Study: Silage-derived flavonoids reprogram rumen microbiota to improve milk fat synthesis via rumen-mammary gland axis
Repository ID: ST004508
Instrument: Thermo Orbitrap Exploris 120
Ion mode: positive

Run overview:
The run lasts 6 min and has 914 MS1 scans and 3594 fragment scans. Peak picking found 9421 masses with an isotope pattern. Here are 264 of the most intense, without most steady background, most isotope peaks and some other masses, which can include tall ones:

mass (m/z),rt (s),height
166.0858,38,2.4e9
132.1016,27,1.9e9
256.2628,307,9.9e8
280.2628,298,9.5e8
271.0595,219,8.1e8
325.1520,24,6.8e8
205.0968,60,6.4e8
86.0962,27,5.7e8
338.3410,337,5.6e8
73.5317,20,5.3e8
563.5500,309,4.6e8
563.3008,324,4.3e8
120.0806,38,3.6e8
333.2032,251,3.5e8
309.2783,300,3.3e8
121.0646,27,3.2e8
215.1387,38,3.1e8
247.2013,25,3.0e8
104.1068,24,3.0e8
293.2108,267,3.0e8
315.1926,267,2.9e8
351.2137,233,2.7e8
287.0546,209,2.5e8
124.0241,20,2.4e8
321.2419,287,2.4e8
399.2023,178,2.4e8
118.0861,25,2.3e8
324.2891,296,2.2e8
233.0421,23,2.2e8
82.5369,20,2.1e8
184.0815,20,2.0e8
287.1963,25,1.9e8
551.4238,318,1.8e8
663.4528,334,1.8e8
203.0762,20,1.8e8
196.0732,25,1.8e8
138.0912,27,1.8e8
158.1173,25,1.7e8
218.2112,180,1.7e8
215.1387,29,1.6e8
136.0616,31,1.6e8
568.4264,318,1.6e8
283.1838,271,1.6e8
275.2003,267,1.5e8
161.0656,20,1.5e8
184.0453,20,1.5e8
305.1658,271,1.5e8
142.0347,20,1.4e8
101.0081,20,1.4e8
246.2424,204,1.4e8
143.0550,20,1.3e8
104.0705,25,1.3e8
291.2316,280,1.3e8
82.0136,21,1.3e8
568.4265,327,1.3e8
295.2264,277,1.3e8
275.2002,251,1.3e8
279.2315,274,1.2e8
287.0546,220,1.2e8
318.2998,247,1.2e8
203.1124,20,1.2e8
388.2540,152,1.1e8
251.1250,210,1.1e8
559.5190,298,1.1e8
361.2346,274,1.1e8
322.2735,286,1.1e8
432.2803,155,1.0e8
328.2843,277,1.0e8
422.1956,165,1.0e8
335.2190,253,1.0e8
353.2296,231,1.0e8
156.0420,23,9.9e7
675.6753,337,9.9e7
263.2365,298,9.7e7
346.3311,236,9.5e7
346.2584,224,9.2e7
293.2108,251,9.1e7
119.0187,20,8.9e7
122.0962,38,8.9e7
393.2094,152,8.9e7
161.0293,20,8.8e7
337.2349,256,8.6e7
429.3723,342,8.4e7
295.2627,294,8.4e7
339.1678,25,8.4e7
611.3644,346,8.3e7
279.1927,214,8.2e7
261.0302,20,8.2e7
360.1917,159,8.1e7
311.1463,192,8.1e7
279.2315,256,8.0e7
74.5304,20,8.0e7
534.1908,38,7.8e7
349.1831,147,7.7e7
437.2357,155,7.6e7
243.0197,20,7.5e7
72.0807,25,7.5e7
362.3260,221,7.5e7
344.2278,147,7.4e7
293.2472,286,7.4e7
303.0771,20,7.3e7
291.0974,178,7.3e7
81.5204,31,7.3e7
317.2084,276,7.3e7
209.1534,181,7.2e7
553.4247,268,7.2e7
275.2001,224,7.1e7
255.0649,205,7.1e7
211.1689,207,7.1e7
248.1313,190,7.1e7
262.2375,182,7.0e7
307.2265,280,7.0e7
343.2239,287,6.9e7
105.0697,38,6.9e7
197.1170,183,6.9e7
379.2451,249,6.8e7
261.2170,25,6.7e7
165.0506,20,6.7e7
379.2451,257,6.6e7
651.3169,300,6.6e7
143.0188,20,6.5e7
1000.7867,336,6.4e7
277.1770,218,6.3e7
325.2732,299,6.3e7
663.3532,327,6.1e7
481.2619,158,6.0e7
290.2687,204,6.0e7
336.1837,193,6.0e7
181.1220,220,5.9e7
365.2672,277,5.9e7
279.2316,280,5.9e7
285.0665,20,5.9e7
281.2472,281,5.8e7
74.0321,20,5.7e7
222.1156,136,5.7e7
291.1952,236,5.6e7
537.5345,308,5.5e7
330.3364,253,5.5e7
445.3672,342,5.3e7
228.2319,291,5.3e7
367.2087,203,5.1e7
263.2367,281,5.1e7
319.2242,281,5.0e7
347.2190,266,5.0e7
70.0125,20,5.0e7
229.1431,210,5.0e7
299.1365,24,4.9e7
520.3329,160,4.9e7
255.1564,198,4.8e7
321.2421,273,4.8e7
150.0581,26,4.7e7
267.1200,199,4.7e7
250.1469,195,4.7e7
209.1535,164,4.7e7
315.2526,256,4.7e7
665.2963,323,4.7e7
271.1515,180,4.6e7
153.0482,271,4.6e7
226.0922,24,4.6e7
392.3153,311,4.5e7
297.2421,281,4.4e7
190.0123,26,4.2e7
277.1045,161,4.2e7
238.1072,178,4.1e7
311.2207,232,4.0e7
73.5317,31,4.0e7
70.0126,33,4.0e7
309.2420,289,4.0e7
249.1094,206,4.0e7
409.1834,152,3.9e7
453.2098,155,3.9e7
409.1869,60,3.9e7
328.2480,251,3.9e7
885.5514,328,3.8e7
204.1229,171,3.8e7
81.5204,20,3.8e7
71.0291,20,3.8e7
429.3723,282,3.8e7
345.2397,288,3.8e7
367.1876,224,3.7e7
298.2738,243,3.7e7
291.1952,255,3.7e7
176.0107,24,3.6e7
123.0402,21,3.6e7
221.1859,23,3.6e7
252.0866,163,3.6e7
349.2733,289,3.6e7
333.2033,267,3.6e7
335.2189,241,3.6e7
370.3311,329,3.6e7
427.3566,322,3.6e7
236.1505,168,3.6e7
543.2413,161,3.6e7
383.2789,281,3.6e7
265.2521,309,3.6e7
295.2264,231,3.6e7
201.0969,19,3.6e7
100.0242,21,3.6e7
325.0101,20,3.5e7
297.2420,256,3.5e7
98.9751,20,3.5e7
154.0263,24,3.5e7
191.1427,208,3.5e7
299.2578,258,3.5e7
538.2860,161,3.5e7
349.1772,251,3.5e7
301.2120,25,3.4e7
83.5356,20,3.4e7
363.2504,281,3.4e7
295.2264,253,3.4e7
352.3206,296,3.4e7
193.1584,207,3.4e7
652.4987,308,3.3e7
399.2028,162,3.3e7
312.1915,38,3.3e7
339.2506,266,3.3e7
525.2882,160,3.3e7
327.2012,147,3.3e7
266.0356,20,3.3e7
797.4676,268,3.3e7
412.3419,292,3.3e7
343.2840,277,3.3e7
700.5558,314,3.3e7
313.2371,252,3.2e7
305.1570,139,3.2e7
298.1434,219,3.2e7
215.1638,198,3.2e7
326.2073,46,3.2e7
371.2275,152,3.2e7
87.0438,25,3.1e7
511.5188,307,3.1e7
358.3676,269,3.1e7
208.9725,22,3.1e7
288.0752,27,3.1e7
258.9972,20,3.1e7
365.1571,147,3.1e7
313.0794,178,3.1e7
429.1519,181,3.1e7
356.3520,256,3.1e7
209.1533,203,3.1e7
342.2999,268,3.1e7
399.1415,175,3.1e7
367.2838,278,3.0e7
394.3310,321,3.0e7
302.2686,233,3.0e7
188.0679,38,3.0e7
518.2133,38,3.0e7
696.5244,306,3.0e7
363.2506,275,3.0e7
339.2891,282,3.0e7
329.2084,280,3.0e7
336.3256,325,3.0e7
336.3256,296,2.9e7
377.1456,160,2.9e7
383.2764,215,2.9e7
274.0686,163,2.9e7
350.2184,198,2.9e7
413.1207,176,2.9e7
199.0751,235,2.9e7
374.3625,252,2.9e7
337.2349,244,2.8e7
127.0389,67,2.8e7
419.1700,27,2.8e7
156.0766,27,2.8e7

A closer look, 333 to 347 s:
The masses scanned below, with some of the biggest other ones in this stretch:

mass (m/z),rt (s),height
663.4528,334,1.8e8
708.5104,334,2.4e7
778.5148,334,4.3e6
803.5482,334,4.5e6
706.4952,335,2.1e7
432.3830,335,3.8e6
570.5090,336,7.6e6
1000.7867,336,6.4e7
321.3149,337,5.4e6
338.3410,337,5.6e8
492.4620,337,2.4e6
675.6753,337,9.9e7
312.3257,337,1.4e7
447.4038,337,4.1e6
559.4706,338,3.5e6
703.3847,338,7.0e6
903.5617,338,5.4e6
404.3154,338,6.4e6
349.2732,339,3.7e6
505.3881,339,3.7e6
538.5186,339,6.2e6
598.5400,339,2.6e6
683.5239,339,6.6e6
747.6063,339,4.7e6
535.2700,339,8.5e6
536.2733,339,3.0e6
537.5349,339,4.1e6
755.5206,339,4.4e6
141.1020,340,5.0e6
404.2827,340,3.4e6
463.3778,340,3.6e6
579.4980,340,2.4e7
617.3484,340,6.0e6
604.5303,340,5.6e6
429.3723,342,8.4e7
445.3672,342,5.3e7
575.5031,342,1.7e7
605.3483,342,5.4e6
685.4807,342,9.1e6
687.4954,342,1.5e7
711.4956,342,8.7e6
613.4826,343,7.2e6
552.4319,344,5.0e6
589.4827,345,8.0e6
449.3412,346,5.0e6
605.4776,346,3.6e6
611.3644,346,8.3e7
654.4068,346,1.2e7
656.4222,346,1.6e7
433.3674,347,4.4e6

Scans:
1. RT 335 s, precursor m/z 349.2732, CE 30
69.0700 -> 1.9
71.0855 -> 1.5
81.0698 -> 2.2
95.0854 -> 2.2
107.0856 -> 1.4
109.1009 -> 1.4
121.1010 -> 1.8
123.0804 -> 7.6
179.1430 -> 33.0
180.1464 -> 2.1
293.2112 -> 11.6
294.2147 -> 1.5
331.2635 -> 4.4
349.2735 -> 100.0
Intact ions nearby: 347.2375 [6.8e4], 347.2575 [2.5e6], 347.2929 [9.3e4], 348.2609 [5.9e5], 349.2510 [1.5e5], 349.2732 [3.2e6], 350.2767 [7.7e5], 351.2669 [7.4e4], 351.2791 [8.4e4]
The ion is C22H37O3+.
Assigned peaks:
349.2735 = precursor
331.2635 = C22H35O2+ (loss of H2O)
293.2112 = C18H29O3+ (loss of C4H8)
179.1430 = C12H19O+
123.0804 = C8H11O+
121.1010 = C9H13+
109.1009 = C8H13+
107.0856 = C8H11+
95.0854 = C7H11+
81.0698 = C6H9+
71.0855 = C5H11+
69.0700 = C5H9+

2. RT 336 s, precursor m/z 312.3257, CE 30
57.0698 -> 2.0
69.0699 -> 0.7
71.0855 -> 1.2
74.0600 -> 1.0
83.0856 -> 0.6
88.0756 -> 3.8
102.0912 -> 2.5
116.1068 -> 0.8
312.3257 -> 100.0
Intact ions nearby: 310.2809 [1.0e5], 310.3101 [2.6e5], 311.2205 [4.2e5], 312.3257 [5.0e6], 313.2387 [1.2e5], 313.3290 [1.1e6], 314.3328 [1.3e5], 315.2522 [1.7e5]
The ion is C20H42NO+. Class: Fatty Acyls. May be an in-source fragment.
Assigned peaks:
312.3257 = precursor
116.1068 = C6H14NO+
102.0912 = C5H12NO+
88.0756 = C4H10NO+
83.0856 = C6H11+
74.0600 = C3H8NO+
71.0855 = C5H11+
69.0699 = C5H9+
57.0698 = C4H9+

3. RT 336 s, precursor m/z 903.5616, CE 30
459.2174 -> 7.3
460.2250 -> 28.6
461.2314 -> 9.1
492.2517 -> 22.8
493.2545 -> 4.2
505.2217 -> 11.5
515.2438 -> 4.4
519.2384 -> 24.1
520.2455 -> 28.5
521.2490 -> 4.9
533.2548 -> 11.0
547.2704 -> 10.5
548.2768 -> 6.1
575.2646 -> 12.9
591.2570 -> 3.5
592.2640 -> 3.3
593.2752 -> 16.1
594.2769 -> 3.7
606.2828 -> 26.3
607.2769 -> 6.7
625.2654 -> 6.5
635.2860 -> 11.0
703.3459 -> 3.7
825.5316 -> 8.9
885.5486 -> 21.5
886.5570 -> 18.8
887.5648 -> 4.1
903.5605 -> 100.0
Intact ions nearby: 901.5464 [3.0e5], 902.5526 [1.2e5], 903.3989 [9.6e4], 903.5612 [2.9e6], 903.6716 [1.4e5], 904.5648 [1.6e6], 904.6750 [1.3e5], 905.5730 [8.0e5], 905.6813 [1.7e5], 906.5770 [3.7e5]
Best ion formula, uncertain: C55H75N4O7+. The call may need more than this one scan.
Assigned peaks:
903.5605 = precursor
886.5570 = C55H74N4O6+•
825.5316 = C53H69N4O4+ (loss of C2H6O3)
635.2860 = C37H39N4O6+
625.2654 = C35H37N4O7+
593.2752 = C35H37N4O5+
575.2646 = C35H35N4O4+
461.2314 = C29H33O5+

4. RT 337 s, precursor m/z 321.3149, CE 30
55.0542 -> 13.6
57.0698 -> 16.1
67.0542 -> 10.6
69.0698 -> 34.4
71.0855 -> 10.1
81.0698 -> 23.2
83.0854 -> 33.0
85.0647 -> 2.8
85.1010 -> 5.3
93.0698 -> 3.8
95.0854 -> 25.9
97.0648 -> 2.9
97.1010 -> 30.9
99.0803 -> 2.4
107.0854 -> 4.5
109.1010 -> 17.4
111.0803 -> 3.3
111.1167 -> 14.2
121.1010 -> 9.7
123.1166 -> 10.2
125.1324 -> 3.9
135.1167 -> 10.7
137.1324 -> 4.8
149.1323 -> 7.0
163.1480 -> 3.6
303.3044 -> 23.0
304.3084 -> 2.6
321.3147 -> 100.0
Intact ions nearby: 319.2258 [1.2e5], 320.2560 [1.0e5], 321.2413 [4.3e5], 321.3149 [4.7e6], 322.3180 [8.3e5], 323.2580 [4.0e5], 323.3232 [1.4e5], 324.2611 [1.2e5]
The ion is C22H41O+. Class: Fatty Acyls.
Assigned peaks:
321.3147 = precursor
303.3044 = C22H39+ (loss of H2O)
163.1480 = C12H19+
149.1323 = C11H17+
137.1324 = C10H17+
135.1167 = C10H15+
125.1324 = C9H17+
123.1166 = C9H15+
121.1010 = C9H13+
111.1167 = C8H15+
111.0803 = C7H11O+
109.1010 = C8H13+
107.0854 = C8H11+
99.0803 = C6H11O+
97.1010 = C7H13+
97.0648 = C6H9O+
95.0854 = C7H11+
93.0698 = C7H9+
85.1010 = C6H13+
85.0647 = C5H9O+
83.0854 = C6H11+
81.0698 = C6H9+
71.0855 = C5H11+
69.0698 = C5H9+
67.0542 = C5H7+
57.0698 = C4H9+
55.0542 = C4H7+

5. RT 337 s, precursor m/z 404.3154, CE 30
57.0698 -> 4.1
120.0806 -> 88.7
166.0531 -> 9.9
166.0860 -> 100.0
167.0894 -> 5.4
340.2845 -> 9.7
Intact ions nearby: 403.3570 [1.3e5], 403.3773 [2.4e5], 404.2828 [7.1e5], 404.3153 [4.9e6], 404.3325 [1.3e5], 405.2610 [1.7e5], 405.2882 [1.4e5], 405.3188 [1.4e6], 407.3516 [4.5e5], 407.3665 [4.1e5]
Likely Phe-C16:0, CCCCCCCCCCCCCCCC(=O)NC(Cc1ccccc1)C(=O)O or a close isomer (C25H41NO3, [M+H]+). Class: Carboxylic acids and derivatives.
Assigned peaks:
340.2845 = C20H38NO3+ (loss of C5H4)
166.0860 = C9H12NO2+
120.0806 = C8H10N+
57.0698 = C4H9+

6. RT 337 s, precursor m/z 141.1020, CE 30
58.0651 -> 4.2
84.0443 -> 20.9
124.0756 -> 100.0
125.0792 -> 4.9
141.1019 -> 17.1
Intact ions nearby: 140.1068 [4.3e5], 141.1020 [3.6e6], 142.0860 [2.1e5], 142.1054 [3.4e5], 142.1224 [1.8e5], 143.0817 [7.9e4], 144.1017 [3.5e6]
The ion is C7H13N2O+.
Assigned peaks:
141.1019 = precursor
124.0756 = C7H10NO+ (loss of NH3)
84.0443 = C4H6NO+ (loss of C3H7N)
58.0651 = C3H8N+ (loss of C4H5NO)

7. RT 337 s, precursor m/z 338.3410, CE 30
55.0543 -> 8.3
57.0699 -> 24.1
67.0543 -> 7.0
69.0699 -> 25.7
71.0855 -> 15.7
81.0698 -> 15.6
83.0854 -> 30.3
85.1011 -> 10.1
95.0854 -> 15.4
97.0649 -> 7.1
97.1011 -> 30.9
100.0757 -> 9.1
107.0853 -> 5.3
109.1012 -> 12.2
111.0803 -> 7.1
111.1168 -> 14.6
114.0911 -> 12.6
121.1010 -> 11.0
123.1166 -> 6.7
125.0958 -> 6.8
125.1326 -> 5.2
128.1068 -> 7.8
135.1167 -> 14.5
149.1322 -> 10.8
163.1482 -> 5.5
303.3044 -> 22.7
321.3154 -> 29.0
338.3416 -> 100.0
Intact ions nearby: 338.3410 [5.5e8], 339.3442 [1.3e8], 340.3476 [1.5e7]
FA 22:1 amide, C22H43NO, [M+H]+ (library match). (fatty acid amide).
Assigned peaks:
338.3416 = precursor
321.3154 = C22H41O+ (loss of NH3)
303.3044 = C22H39+ (loss of H2O + NH3)
163.1482 = C12H19+
149.1322 = C11H17+
135.1167 = C10H15+
128.1068 = C7H14NO+
125.1326 = C9H17+
125.0958 = C8H13O+
123.1166 = C9H15+
121.1010 = C9H13+
114.0911 = C6H12NO+
111.1168 = C8H15+
111.0803 = C7H11O+
109.1012 = C8H13+
107.0853 = C8H11+
100.0757 = C5H10NO+
97.1011 = C7H13+
97.0649 = C6H9O+
95.0854 = C7H11+
85.1011 = C6H13+
83.0854 = C6H11+
81.0698 = C6H9+
71.0855 = C5H11+
69.0699 = C5H9+
67.0543 = C5H7+
57.0699 = C4H9+
55.0543 = C4H7+

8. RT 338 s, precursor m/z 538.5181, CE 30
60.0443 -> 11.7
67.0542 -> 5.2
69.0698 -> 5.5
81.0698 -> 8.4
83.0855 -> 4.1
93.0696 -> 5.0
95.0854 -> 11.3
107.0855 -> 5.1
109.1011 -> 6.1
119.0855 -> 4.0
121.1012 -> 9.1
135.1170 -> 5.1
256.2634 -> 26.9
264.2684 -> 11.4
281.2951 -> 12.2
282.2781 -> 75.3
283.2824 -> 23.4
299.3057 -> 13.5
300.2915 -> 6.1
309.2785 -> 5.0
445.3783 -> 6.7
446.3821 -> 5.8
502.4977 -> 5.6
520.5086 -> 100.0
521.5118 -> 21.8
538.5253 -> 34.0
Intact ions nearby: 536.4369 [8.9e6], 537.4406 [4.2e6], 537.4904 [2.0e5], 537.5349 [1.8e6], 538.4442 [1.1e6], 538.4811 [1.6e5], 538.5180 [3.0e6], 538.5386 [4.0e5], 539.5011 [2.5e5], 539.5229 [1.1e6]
Lipid Cer 34:1;O2 (C34H67NO3, [M+H]+); chains and positions are not fixed.
Assigned peaks:
538.5253 = precursor
520.5086 = C34H66NO2+ (loss of H2O)
502.4977 = C34H64NO+ (loss of 2 H2O)
309.2785 = C20H37O2+
282.2781 = C18H36NO+
264.2684 = C18H34N+
256.2634 = C16H34NO+
135.1170 = C10H15+
121.1012 = C9H13+
119.0855 = C9H11+
109.1011 = C8H13+
107.0855 = C8H11+
95.0854 = C7H11+
93.0696 = C7H9+
83.0855 = C6H11+
81.0698 = C6H9+
69.0698 = C5H9+
67.0542 = C5H7+
60.0443 = C2H6NO+

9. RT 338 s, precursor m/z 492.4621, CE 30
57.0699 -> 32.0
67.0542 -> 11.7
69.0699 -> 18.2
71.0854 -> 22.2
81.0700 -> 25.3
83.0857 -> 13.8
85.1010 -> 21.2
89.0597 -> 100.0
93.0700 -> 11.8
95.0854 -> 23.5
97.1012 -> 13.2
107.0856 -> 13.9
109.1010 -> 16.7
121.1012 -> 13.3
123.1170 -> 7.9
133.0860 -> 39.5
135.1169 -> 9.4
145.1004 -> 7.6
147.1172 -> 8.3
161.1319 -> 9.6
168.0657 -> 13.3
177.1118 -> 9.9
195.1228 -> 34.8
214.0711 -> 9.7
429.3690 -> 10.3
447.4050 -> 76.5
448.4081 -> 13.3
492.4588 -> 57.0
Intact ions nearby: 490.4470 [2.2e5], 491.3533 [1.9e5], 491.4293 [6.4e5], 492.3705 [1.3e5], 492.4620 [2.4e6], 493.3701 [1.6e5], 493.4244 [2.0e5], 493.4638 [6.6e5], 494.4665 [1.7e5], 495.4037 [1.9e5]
Precursor loses C2H7N to 447.4050. Low-mass fragments fit 168.0657 C8H10NO3+, 161.1319 C12H17+, 147.1172 C11H15+, 135.1169 C10H15+, 133.0860 C6H13O3+, 123.1170 C9H15+, 121.1012 C9H13+, 109.1010 C8H13+, 107.0856 C8H11+, 97.1012 C7H13+, 95.0854 C7H11+, 93.0700 C7H9+, 89.0597 C4H9O2+, 85.1010 C6H13+, 83.0857 C6H11+, 81.0700 C6H9+, 71.0854 C5H11+, 69.0699 C5H9+, 67.0542 C5H7+, 57.0699 C4H9+.

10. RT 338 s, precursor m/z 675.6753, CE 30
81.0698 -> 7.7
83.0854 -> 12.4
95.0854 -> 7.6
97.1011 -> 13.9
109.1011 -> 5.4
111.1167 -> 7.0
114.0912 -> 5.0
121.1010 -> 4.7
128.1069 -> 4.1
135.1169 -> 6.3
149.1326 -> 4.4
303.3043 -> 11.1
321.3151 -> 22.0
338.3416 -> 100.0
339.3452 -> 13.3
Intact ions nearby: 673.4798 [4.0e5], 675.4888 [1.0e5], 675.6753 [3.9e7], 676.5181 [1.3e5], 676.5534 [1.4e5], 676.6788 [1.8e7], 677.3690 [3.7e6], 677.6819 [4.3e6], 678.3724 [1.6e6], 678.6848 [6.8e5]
Appears at about the same time as scan 7, and together they fit one molecule, C22H43NO, as [M+H]+ there and [2M+H]+ here. That would make the ion C44H87N2O2+.
Assigned peaks:
338.3416 = C22H44NO+
321.3151 = C22H41O+
303.3043 = C22H39+
149.1326 = C11H17+
135.1169 = C10H15+
128.1069 = C7H14NO+
121.1010 = C9H13+
114.0912 = C6H12NO+
111.1167 = C8H15+
109.1011 = C8H13+
97.1011 = C7H13+
95.0854 = C7H11+
83.0854 = C6H11+
81.0698 = C6H9+

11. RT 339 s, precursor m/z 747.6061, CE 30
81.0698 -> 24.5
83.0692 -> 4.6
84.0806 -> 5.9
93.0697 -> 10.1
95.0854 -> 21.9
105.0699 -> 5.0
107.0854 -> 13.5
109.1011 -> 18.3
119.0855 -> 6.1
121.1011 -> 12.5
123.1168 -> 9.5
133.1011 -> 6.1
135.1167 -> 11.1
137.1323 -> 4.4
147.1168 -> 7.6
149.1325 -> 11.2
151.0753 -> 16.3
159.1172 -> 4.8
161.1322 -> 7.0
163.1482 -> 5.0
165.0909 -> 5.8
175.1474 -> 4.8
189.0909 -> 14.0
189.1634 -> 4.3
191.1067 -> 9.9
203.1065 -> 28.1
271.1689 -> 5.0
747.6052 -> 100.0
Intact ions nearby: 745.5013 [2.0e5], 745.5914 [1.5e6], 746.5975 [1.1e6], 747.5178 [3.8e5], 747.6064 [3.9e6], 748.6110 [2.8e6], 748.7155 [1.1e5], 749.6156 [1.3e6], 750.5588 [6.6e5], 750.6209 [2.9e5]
Low-mass fragments fit 163.1482 C12H19+, 161.1322 C12H17+, 159.1172 C12H15+, 149.1325 C11H17+, 147.1168 C11H15+, 137.1323 C10H17+, 135.1167 C10H15+, 133.1011 C10H13+, 123.1168 C9H15+, 121.1011 C9H13+, 119.0855 C9H11+, 109.1011 C8H13+, 107.0854 C8H11+, 105.0699 C8H9+, 95.0854 C7H11+, 93.0697 C7H9+, 84.0806 C5H10N+, 81.0698 C6H9+.

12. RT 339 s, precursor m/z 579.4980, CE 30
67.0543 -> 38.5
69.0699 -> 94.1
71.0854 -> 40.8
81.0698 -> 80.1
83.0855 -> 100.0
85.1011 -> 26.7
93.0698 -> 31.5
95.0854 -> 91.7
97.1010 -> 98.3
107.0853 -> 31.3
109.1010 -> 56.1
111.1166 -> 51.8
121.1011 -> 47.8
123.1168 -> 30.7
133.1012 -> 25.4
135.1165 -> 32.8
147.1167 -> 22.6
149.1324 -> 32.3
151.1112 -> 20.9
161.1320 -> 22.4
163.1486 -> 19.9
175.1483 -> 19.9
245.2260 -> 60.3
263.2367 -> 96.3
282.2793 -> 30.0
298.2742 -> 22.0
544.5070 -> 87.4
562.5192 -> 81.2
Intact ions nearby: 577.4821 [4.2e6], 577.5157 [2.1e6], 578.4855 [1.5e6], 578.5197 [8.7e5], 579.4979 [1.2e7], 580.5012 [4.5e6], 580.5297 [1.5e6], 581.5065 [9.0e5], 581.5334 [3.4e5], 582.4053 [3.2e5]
Best ion formula, uncertain: C36H67O5+. This ion alone may not settle the call.
Assigned peaks:
263.2367 = C18H31O+
245.2260 = C18H29+
175.1483 = C13H19+
163.1486 = C12H19+
161.1320 = C12H17+
151.1112 = C10H15O+
149.1324 = C11H17+
147.1167 = C11H15+
135.1165 = C10H15+
133.1012 = C10H13+
123.1168 = C9H15+
121.1011 = C9H13+
111.1166 = C8H15+
109.1010 = C8H13+
107.0853 = C8H11+
97.1010 = C7H13+
95.0854 = C7H11+
93.0698 = C7H9+
85.1011 = C6H13+
83.0855 = C6H11+
81.0698 = C6H9+
71.0854 = C5H11+
69.0699 = C5H9+
67.0543 = C5H7+

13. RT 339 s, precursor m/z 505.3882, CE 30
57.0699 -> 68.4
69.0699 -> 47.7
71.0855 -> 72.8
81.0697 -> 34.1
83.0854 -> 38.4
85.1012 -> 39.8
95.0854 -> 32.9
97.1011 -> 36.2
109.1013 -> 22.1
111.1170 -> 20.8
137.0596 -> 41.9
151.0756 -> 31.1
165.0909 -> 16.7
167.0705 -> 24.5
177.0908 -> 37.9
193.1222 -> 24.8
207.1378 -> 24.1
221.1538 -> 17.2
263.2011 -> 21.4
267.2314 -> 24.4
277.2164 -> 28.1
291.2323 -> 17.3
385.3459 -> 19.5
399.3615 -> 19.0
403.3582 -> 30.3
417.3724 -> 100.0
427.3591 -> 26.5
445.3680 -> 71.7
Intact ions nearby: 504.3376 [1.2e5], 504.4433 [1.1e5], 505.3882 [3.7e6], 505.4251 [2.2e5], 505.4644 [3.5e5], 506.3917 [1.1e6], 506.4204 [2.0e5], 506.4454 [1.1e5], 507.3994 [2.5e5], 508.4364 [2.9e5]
Best ion formula, uncertain: C31H53O5+.
Assigned peaks:
445.3680 = C29H49O3+ (loss of C2H4O2)
417.3724 = C28H49O2+ (loss of C3H4O3)
403.3582 = C27H47O2+
399.3615 = C28H47O+
385.3459 = C27H45O+
291.2323 = C19H31O2+
277.2164 = C18H29O2+
267.2314 = C17H31O2+
263.2011 = C17H27O2+
221.1538 = C14H21O2+
207.1378 = C13H19O2+
193.1222 = C12H17O2+
177.0908 = C11H13O2+
167.0705 = C9H11O3+
165.0909 = C10H13O2+
151.0756 = C9H11O2+
137.0596 = C8H9O2+
111.1170 = C8H15+
109.1013 = C8H13+
97.1011 = C7H13+
95.0854 = C7H11+
85.1012 = C6H13+
83.0854 = C6H11+
81.0697 = C6H9+
71.0855 = C5H11+
69.0699 = C5H9+
57.0699 = C4H9+

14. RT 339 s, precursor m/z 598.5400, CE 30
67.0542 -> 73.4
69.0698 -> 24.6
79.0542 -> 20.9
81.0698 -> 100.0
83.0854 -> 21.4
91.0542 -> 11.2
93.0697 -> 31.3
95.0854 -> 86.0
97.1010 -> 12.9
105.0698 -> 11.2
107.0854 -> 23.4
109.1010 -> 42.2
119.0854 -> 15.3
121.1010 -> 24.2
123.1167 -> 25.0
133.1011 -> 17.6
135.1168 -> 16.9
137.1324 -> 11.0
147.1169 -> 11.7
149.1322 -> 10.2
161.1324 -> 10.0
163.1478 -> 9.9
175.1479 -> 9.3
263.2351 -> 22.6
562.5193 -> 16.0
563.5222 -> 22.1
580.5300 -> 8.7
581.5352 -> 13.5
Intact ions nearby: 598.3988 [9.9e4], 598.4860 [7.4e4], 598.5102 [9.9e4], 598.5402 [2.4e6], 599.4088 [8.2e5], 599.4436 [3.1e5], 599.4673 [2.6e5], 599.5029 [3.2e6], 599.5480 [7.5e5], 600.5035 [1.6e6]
Tentatively the lipid Cer 36:1;O4 (C36H71NO5, [M+H]+).
Assigned peaks:
580.5300 = C36H70NO4+ (loss of H2O)
562.5193 = C36H68NO3+ (loss of 2 H2O)
175.1479 = C13H19+
163.1478 = C12H19+
161.1324 = C12H17+
149.1322 = C11H17+
147.1169 = C11H15+
137.1324 = C10H17+
135.1168 = C10H15+
133.1011 = C10H13+
123.1167 = C9H15+
121.1010 = C9H13+
119.0854 = C9H11+
109.1010 = C8H13+
107.0854 = C8H11+
105.0698 = C8H9+
97.1010 = C7H13+
95.0854 = C7H11+
93.0697 = C7H9+
91.0542 = C7H7+
83.0854 = C6H11+
81.0698 = C6H9+
79.0542 = C6H7+
69.0698 = C5H9+
67.0542 = C5H7+

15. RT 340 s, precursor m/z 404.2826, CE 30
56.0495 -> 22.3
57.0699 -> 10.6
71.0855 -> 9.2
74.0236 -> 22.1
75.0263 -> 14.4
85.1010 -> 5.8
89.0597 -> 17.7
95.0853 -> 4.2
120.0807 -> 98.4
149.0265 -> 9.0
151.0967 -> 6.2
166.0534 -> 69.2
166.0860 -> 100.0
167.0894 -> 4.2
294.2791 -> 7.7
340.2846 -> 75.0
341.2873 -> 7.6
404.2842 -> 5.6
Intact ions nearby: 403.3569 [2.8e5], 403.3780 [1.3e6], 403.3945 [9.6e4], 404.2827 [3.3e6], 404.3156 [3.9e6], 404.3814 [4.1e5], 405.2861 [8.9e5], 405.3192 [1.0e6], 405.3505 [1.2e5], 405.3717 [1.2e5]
Tentative formulas, best first: C21H42NO4S+ 0.95. The first would be C21H41NO4S as [M+H]+. If C21H42NO4S+: assigned ions: 340.2846 C20H38NO3+, 294.2791 C19H36NO+, 166.0860 C9H12NO2+, 166.0534 C5H12NO3S+, 151.0967 C6H15O4+, 149.0265 C5H9O3S+, 120.0807 C8H10N+, 95.0853 C7H11+, 85.1010 C6H13+, 75.0263 C3H7S+, 74.0236 C2H4NO2+, 71.0855 C5H11+, 57.0699 C4H9+, 56.0495 C3H6N+. The spectrum may be mixed.

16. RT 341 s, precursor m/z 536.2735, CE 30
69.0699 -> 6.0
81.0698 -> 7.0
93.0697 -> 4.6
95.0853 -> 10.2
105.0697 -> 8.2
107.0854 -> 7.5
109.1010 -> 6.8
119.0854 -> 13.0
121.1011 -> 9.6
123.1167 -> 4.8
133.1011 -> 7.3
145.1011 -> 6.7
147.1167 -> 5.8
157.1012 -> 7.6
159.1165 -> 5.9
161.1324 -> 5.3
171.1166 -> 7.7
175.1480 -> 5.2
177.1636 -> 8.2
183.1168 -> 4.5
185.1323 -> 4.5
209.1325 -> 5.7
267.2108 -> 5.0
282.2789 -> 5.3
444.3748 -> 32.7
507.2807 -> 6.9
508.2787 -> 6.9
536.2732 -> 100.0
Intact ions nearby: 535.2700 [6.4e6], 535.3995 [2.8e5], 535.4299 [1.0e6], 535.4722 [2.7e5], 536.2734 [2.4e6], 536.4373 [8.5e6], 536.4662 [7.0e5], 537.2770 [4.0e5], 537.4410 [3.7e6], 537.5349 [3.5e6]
Low-mass fragments fit 171.1166 C13H15+, 161.1324 C12H17+, 159.1165 C12H15+, 157.1012 C12H13+, 147.1167 C11H15+, 145.1011 C11H13+, 133.1011 C10H13+, 123.1167 C9H15+, 121.1011 C9H13+, 119.0854 C9H11+, 109.1010 C8H13+, 107.0854 C8H11+, 105.0697 C8H9+, 95.0853 C7H11+, 93.0697 C7H9+, 81.0698 C6H9+, 69.0699 C5H9+. The spectrum may be mixed.

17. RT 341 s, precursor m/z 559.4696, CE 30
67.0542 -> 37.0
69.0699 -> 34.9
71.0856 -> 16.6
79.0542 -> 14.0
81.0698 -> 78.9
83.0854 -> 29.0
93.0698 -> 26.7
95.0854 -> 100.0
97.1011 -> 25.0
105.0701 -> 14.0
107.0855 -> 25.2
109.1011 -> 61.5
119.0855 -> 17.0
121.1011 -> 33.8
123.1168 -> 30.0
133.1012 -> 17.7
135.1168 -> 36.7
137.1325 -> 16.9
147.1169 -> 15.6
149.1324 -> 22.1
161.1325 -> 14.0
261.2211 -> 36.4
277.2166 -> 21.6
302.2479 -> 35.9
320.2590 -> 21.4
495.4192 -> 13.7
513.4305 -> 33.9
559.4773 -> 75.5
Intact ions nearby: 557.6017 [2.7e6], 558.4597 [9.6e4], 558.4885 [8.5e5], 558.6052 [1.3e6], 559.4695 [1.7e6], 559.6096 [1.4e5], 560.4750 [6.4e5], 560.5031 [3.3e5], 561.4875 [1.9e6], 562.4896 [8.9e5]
Low-mass fragments fit 161.1325 C12H17+, 149.1324 C11H17+, 147.1169 C11H15+, 137.1325 C10H17+, 135.1168 C10H15+, 133.1012 C10H13+, 123.1168 C9H15+, 121.1011 C9H13+, 119.0855 C9H11+, 109.1011 C8H13+, 107.0855 C8H11+, 105.0701 C8H9+, 97.1011 C7H13+, 95.0854 C7H11+, 93.0698 C7H9+, 83.0854 C6H11+, 81.0698 C6H9+, 79.0542 C6H7+, 71.0856 C5H11+, 69.0699 C5H9+, 67.0542 C5H7+. Tentative formulas, best first: C36H63O4+ 0.32.

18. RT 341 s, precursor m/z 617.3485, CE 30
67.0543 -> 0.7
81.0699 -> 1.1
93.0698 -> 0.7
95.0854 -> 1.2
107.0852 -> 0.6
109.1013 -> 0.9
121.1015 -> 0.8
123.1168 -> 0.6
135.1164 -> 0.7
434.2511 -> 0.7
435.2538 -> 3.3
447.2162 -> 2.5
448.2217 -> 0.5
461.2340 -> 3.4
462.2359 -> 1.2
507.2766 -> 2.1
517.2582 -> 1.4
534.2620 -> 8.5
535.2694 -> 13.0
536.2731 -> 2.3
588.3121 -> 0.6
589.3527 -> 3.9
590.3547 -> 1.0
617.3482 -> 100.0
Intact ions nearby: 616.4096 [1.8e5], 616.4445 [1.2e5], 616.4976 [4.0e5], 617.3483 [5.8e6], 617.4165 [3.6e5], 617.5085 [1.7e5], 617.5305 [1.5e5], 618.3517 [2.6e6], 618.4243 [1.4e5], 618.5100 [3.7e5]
Precursor loses CO to 589.3527. Low-mass fragments fit 135.1164 C10H15+, 121.1015 C9H13+, 109.1013 C8H13+, 95.0854 C7H11+, 93.0698 C7H9+, 81.0699 C6H9+, 67.0543 C5H7+. Tentative formulas, best first: C39H45N4O3+ 0.08.

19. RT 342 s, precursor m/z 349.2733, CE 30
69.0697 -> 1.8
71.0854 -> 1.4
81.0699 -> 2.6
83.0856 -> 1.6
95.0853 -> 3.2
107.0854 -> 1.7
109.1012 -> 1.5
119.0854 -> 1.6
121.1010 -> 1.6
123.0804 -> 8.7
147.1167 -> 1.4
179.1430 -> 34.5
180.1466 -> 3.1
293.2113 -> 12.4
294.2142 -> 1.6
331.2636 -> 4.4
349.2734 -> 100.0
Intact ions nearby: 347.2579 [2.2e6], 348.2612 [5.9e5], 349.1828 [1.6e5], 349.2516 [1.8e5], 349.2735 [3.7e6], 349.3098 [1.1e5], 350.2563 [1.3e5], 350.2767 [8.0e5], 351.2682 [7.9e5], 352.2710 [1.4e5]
The ion is C22H37O3+.
Assigned peaks:
349.2734 = precursor
331.2636 = C22H35O2+ (loss of H2O)
293.2113 = C18H29O3+ (loss of C4H8)
179.1430 = C12H19O+
147.1167 = C11H15+
123.0804 = C8H11O+
121.1010 = C9H13+
119.0854 = C9H11+
109.1012 = C8H13+
107.0854 = C8H11+
95.0853 = C7H11+
83.0856 = C6H11+
81.0699 = C6H9+
71.0854 = C5H11+
69.0697 = C5H9+

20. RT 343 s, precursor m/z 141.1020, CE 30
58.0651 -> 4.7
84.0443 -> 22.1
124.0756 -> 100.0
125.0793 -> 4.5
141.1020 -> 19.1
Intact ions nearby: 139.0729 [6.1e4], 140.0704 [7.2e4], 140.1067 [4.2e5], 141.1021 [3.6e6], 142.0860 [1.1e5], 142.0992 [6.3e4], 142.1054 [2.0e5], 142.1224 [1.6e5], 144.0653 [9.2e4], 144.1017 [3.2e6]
The ion is C7H13N2O+.
Assigned peaks:
141.1020 = precursor
124.0756 = C7H10NO+ (loss of NH3)
84.0443 = C4H6NO+ (loss of C3H7N)
58.0651 = C3H8N+ (loss of C4H5NO)

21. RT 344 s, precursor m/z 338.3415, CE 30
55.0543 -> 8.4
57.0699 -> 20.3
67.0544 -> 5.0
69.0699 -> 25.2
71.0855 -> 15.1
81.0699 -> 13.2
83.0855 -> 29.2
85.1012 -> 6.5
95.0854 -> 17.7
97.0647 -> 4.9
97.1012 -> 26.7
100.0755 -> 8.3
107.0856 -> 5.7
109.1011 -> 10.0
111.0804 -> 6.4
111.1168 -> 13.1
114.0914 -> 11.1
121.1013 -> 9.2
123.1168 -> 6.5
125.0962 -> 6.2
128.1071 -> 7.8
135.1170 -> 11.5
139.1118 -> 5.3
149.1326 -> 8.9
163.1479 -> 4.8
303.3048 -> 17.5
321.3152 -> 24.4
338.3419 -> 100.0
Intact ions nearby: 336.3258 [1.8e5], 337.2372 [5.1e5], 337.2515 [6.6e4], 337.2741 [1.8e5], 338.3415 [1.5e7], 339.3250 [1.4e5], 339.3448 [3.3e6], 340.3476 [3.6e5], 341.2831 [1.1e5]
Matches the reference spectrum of FA 22:1 amide: C22H43NO, ion [M+H]+. Class: fatty acid amide.
Assigned peaks:
338.3419 = precursor
321.3152 = C22H41O+ (loss of NH3)
303.3048 = C22H39+ (loss of H2O + NH3)
163.1479 = C12H19+
149.1326 = C11H17+
139.1118 = C9H15O+
135.1170 = C10H15+
128.1071 = C7H14NO+
125.0962 = C8H13O+
123.1168 = C9H15+
121.1013 = C9H13+
114.0914 = C6H12NO+
111.1168 = C8H15+
111.0804 = C7H11O+
109.1011 = C8H13+
107.0856 = C8H11+
100.0755 = C5H10NO+
97.1012 = C7H13+
97.0647 = C6H9O+
95.0854 = C7H11+
85.1012 = C6H13+
83.0855 = C6H11+
81.0699 = C6H9+
71.0855 = C5H11+
69.0699 = C5H9+
67.0544 = C5H7+
57.0699 = C4H9+
55.0543 = C4H7+

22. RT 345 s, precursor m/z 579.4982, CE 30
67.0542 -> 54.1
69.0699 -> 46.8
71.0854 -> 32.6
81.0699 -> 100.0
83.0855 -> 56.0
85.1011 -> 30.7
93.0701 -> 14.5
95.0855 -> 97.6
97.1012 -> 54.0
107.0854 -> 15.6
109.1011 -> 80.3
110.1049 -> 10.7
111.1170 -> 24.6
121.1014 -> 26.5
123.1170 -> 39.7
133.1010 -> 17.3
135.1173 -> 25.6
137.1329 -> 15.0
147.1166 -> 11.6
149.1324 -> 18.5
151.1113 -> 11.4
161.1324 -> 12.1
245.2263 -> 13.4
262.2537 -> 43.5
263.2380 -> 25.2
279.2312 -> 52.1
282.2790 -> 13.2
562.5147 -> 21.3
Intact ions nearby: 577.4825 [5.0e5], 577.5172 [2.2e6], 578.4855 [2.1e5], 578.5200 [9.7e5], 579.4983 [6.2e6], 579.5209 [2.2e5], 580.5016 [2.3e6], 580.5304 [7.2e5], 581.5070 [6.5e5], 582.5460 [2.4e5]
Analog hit: DG 34:1 | [M+H-H2O]+ | delta +1.9793 | +O -CH2. That gives C36H67O5+. Treat the relationship as a lead only.
Assigned peaks:
151.1113 = C10H15O+
149.1324 = C11H17+
137.1329 = C10H17+
135.1173 = C10H15+
123.1170 = C9H15+
121.1014 = C9H13+
111.1170 = C8H15+
109.1011 = C8H13+
107.0854 = C8H11+
97.1012 = C7H13+
95.0855 = C7H11+
93.0701 = C7H9+
85.1011 = C6H13+
83.0855 = C6H11+
81.0699 = C6H9+
71.0854 = C5H11+
69.0699 = C5H9+
67.0542 = C5H7+

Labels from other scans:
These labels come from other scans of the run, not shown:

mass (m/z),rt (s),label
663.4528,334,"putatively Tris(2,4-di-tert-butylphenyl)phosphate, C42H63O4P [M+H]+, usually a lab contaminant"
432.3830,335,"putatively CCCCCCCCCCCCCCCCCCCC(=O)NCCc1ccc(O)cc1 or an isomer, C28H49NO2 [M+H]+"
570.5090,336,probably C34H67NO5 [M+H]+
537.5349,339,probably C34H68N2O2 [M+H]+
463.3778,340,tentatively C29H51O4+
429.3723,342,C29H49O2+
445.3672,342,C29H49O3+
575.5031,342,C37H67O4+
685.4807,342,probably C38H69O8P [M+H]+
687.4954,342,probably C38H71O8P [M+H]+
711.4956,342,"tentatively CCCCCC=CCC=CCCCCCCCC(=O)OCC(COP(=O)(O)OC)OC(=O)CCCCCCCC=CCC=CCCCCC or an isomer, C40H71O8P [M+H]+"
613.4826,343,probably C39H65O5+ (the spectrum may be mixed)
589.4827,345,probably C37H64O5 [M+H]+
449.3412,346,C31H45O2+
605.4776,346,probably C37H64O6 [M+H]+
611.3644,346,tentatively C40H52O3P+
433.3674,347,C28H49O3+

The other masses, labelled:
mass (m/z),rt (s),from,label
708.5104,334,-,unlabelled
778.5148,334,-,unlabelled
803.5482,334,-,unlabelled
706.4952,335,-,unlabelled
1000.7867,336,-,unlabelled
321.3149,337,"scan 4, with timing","probably [M+H-NH3]+ of the molecule that gives 338.3410 (putatively FA 22:1 amide), usually a lab contaminant"
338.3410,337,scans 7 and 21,"putatively FA 22:1 amide, C22H43NO [M+H]+, usually a lab contaminant"
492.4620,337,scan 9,unlabelled
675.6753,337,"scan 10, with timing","probably [2M+H]+ of the molecule that gives 338.3410 (putatively FA 22:1 amide), usually a lab contaminant"
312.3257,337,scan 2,C20H42NO+
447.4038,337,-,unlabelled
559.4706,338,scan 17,unlabelled
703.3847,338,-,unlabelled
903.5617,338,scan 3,tentatively C55H75N4O7+
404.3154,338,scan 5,"likely Phe-C16:0 or an isomer, C25H41NO3 [M+H]+"
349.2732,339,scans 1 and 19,C22H37O3+
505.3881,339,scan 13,tentatively C31H53O5+
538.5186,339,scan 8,"Cer 34:1;O2, C34H67NO3 [M+H]+"
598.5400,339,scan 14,"tentatively Cer 36:1;O4, C36H71NO5 [M+H]+"
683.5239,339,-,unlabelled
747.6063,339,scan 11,unlabelled
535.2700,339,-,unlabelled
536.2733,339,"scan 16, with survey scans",probably an isotope peak of 535.2700
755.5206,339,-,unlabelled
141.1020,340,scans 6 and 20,C7H13N2O+
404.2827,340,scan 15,unlabelled
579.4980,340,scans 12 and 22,tentatively C36H67O5+
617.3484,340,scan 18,unlabelled
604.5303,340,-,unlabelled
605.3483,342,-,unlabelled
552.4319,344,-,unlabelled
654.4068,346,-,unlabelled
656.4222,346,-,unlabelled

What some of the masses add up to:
- At 337 s, 3 masses probably come from one molecule, putatively FA 22:1 amide (C22H43NO), usually a lab contaminant: 338.3410 [M+H]+, 675.6753 [2M+H]+ and 321.3149 [M+H-NH3]+.